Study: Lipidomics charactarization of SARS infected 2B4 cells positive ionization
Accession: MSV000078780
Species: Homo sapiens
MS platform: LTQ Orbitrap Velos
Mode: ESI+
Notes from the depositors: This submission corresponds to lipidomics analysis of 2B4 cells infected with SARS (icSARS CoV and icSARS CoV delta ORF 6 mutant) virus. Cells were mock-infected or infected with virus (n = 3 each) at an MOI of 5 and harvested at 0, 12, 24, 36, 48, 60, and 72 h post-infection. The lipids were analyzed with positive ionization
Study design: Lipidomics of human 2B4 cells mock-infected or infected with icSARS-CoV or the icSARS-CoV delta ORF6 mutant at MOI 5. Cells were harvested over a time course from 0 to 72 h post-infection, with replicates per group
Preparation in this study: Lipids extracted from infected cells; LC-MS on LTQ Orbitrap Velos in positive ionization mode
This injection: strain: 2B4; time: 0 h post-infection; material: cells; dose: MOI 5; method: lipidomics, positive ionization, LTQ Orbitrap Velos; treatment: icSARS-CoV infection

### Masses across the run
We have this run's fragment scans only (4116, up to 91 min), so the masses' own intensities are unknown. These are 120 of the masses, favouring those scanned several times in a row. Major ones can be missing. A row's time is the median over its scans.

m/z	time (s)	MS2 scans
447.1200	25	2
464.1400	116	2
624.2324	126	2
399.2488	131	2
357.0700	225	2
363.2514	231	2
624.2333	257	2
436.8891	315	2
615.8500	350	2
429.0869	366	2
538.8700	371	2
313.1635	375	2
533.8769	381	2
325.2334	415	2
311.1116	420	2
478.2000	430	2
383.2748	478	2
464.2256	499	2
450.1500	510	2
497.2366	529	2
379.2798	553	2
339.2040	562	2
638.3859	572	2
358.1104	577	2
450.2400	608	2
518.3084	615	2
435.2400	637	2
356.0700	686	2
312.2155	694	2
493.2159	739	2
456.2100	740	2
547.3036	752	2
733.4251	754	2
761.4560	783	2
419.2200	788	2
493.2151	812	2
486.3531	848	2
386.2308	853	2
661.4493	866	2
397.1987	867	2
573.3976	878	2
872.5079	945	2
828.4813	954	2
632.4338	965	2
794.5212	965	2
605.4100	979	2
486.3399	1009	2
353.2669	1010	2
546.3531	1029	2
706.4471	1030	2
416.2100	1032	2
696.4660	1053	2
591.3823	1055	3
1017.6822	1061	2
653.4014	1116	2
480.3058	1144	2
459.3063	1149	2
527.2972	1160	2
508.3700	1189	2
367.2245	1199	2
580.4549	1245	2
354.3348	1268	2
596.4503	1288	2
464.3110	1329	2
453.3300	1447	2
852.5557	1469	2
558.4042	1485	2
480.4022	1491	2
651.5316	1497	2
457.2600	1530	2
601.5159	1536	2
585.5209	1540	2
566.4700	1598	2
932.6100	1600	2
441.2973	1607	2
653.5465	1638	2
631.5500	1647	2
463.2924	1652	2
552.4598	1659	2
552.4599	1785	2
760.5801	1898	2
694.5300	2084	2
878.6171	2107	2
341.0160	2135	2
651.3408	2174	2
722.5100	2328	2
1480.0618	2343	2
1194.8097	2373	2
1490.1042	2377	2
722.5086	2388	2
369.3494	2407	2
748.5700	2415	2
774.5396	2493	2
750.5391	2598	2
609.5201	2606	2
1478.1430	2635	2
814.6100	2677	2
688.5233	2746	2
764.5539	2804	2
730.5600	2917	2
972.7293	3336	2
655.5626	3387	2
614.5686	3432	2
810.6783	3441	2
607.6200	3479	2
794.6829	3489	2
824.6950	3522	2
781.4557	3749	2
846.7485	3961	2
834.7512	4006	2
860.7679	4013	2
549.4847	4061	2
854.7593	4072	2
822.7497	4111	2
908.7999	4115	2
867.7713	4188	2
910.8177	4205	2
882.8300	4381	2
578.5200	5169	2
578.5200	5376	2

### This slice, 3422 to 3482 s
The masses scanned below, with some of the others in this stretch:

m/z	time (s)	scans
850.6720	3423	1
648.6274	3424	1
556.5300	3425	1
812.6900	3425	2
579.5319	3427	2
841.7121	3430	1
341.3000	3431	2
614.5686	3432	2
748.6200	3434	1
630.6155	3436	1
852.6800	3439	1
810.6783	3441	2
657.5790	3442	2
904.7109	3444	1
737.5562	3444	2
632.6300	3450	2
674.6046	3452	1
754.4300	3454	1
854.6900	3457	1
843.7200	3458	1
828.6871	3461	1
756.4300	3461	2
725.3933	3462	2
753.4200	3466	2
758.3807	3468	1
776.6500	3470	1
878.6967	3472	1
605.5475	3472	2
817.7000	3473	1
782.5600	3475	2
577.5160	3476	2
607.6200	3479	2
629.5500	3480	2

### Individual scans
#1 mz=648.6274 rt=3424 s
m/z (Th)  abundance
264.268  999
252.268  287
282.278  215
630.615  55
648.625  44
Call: Lipid: Cer 18:1;O2/24:1 (C42H81NO3, [M+H]+). Double-bond positions are not determined.
Annotated peaks: 648.625 precursor | 630.615 C42H80NO2+ | 282.278 C18H36NO+ | 264.268 C18H34N+ | 252.268 C17H34N+

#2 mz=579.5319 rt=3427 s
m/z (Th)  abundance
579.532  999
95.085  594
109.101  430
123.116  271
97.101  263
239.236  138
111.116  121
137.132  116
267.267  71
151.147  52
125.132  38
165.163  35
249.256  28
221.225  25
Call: Tentative composition C37H71O4+.
Annotated peaks: 579.532 precursor | 267.267 C18H35O+ | 249.256 C18H33+ | 239.236 C16H31O+ | 221.225 C16H29+ | 165.163 C12H21+ | 151.147 C11H19+ | 137.132 C10H17+ | 125.132 C9H17+ | 123.116 C9H15+ | 111.116 C8H15+ | 109.101 C8H13+ | 97.101 C7H13+ | 95.085 C7H11+

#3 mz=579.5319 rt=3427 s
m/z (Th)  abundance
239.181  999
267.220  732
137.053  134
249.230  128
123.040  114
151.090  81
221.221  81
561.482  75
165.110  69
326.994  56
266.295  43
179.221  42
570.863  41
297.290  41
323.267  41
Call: Ion formula C37H71O4+; adduct and structure open. This scan alone may not settle the call.

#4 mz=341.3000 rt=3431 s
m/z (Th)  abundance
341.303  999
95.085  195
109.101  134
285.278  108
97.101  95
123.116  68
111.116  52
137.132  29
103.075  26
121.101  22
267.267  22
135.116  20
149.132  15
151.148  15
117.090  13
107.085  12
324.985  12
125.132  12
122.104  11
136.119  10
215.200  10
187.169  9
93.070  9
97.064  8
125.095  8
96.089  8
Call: Fragments with one fitting formula: 151.148 C11H19+, 137.132 C10H17+, 135.116 C10H15+, 125.132 C9H17+, 123.116 C9H15+, 121.101 C9H13+, 117.090 C6H13O2+, 111.116 C8H15+, 109.101 C8H13+, 107.085 C8H11+, 103.075 C5H11O2+, 97.101 C7H13+, 95.085 C7H11+.

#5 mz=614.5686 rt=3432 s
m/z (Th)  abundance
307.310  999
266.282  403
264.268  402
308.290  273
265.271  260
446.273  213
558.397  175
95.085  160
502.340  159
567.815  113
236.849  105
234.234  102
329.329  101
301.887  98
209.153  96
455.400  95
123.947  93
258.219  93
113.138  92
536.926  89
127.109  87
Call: Tentative composition C37H76NO5+. This scan alone may not settle the call.

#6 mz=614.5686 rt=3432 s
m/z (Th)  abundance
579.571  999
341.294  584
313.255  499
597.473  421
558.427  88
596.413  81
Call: Tentative composition C37H76NO5+. This scan alone may not settle the call.

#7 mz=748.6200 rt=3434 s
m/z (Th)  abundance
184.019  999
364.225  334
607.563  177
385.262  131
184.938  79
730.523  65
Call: Tentative composition C42H87NO7P+. This scan alone may not settle the call. Some main peaks are unassigned, so the spectrum may be mixed.

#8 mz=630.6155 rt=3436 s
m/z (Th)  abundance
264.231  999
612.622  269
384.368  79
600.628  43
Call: Tentative composition C42H80NO2+. This scan alone may not settle the call.
Annotated peaks: 264.231 C17H30NO+
Structure candidates for C42H79NO2 [M+H]+, most likely first: N-(3-hydroxyoctadec-4-en-2-yl)tetracosa-2,4-dienamide, CCCCCCCCCCCCCC=CC(O)C(C)NC(=O)C=CC=CCCCCCCCCCCCCCCCCCCC 10% | other 90%

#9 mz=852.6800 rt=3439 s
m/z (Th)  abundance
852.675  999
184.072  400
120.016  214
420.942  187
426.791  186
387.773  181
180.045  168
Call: Lipid: PC O-42:4 (C50H94NO7P, [M+H]+).
Annotated peaks: 852.675 precursor | 184.072 C5H15NO4P+

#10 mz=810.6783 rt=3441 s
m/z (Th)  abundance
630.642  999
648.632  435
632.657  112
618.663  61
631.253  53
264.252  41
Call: Ion formula C48H92NO8+; adduct and structure open. This scan alone may not settle the call.

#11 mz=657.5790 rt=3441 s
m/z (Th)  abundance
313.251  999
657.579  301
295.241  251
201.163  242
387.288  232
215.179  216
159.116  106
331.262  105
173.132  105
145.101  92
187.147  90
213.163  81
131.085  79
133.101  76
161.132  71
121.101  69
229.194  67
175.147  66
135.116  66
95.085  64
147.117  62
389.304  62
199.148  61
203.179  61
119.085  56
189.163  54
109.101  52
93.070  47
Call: Ion formula C43H77O4+; adduct and structure open. Class: Glycerolipids.
Annotated peaks: 657.579 precursor | 389.304 C25H41O3+ | 387.288 C25H39O3+ | 331.262 C22H35O2+ | 313.251 C22H33O+ | 295.241 C22H31+ | 229.194 C17H25+ | 215.179 C16H23+ | 213.163 C16H21+ | 203.179 C15H23+ | 201.163 C15H21+ | 199.148 C15H19+ | 189.163 C14H21+ | 187.147 C14H19+ | 175.147 C13H19+ | 173.132 C13H17+ | 161.132 C12H17+ | 159.116 C12H15+ | 147.117 C11H15+ | 145.101 C11H13+ | 135.116 C10H15+ | 133.101 C10H13+ | 131.085 C10H11+ | 121.101 C9H13+ | 119.085 C9H11+ | 109.101 C8H13+ | 95.085 C7H11+ | 93.070 C7H9+

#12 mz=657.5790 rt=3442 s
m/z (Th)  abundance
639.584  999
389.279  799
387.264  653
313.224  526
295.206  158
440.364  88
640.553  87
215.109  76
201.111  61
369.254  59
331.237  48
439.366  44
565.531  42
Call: Ion formula C43H77O4+; adduct and structure open. This scan alone may not settle the call. Some main peaks are unassigned, so the spectrum may be mixed.

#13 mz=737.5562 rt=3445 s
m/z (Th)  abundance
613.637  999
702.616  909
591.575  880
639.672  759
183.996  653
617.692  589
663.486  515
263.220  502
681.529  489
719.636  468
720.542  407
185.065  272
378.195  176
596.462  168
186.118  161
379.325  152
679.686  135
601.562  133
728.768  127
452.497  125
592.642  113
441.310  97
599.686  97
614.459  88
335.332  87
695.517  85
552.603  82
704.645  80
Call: Tentative composition C42H78N2O6P+. This scan alone may not settle the call. Some main peaks are unassigned, so the spectrum may be mixed.

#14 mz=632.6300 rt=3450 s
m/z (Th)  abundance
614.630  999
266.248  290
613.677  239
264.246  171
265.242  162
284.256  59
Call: Tentative composition C42H82NO2+. This scan alone may not settle the call. Some main peaks are unassigned, so the spectrum may be mixed.

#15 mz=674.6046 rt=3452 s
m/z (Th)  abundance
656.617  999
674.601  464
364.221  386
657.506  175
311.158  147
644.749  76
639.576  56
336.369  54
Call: Tentative composition C43H80NO4+. This ion alone may not settle the call. Some main peaks are unassigned, so the spectrum may be mixed.

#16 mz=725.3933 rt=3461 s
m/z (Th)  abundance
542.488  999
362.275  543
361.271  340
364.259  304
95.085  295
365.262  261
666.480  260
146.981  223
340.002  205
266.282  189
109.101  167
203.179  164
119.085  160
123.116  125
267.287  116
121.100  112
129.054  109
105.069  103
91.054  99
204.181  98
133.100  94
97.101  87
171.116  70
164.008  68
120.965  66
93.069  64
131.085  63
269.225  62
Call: Fragments with one fitting formula: 171.116 C13H15+, 133.100 C10H13+, 131.085 C10H11+, 123.116 C9H15+, 121.100 C9H13+, 119.085 C9H11+, 109.101 C8H13+, 105.069 C8H9+, 97.101 C7H13+, 95.085 C7H11+, 93.069 C7H9+, 91.054 C7H7+.

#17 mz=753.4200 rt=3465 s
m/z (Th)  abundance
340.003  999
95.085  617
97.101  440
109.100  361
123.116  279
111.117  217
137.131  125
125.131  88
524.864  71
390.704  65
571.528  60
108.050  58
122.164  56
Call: Formula candidates: C34H66NaO16+, score 0.24. Fragments with one fitting formula: 137.131 C10H17+, 125.131 C9H17+, 123.116 C9H15+, 111.117 C8H15+, 109.100 C8H13+, 97.101 C7H13+, 95.085 C7H11+.

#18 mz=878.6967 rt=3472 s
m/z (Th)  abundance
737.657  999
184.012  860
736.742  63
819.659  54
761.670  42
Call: Tentative composition C52H97NO7P+. This scan alone may not settle the call.
Annotated peaks: 819.659 C50H92O6P+

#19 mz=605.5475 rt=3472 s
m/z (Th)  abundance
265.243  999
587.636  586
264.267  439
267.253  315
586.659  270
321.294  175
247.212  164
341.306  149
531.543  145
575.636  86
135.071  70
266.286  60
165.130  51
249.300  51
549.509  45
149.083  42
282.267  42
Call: Ion formula C39H73O4+; adduct and structure open. This scan alone may not settle the call. Some main peaks are unassigned, so the spectrum may be mixed.

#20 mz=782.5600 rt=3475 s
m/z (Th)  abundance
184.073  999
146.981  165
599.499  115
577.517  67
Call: Tentative composition C42H82NNaO8P+. Class: Glycerophospholipids.
Annotated peaks: 146.981 C2H5NaO4P+

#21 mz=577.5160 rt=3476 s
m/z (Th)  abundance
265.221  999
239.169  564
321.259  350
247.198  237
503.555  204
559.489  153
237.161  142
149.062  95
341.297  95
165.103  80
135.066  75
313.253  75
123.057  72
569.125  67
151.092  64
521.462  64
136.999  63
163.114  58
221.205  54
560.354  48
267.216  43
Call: Tentative composition C37H69O4+. This scan alone may not settle the call.

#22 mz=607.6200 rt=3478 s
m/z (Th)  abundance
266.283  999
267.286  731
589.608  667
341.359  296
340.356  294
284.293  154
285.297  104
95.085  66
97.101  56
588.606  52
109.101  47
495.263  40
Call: Tentative composition C40H80NO2+. The selected precursor is its M+1 isotope peak.

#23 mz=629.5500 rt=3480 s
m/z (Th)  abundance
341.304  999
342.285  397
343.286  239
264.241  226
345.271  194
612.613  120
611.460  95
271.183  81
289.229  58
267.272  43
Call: Tentative composition C41H73O4+. This scan alone may not settle the call.

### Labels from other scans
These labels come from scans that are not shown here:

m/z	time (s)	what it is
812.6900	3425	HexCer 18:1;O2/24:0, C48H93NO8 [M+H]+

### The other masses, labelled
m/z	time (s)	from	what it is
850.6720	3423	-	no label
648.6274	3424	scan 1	Cer 18:1;O2/24:1, C42H81NO3 [M+H]+
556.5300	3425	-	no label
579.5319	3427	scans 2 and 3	tentatively C37H71O4+
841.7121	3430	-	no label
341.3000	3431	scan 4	no label
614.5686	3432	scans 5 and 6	tentatively C37H76NO5+
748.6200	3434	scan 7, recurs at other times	tentatively C42H87NO7P+ (the spectrum may be mixed) (perhaps background, or a peak's tail)
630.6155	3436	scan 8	tentatively C42H80NO2+
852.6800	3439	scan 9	PC O-42:4, C50H94NO7P [M+H]+
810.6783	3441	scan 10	probably C48H92NO8+
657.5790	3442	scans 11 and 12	C43H77O4+
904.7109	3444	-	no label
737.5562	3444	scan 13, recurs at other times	tentatively C42H78N2O6P+ (the spectrum may be mixed) (perhaps background, or a peak's tail)
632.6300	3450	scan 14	tentatively C42H82NO2+ (the spectrum may be mixed)
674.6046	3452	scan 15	tentatively C43H80NO4+ (the spectrum may be mixed)
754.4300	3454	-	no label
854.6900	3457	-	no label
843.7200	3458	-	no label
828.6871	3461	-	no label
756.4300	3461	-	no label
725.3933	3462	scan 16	no label
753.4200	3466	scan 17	no label
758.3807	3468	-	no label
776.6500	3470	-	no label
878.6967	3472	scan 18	tentatively C52H97NO7P+
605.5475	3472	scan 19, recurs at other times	probably C39H73O4+ (the spectrum may be mixed) (perhaps background, or a peak's tail)
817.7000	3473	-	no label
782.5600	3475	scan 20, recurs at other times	tentatively C42H82NNaO8P+ (perhaps background, or a peak's tail)
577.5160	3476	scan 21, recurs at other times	tentatively C37H69O4+ (perhaps background, or a peak's tail)
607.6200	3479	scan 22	perhaps an isotope peak of C40H80NO2+
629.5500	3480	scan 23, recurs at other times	tentatively C41H73O4+ (perhaps background, or a peak's tail)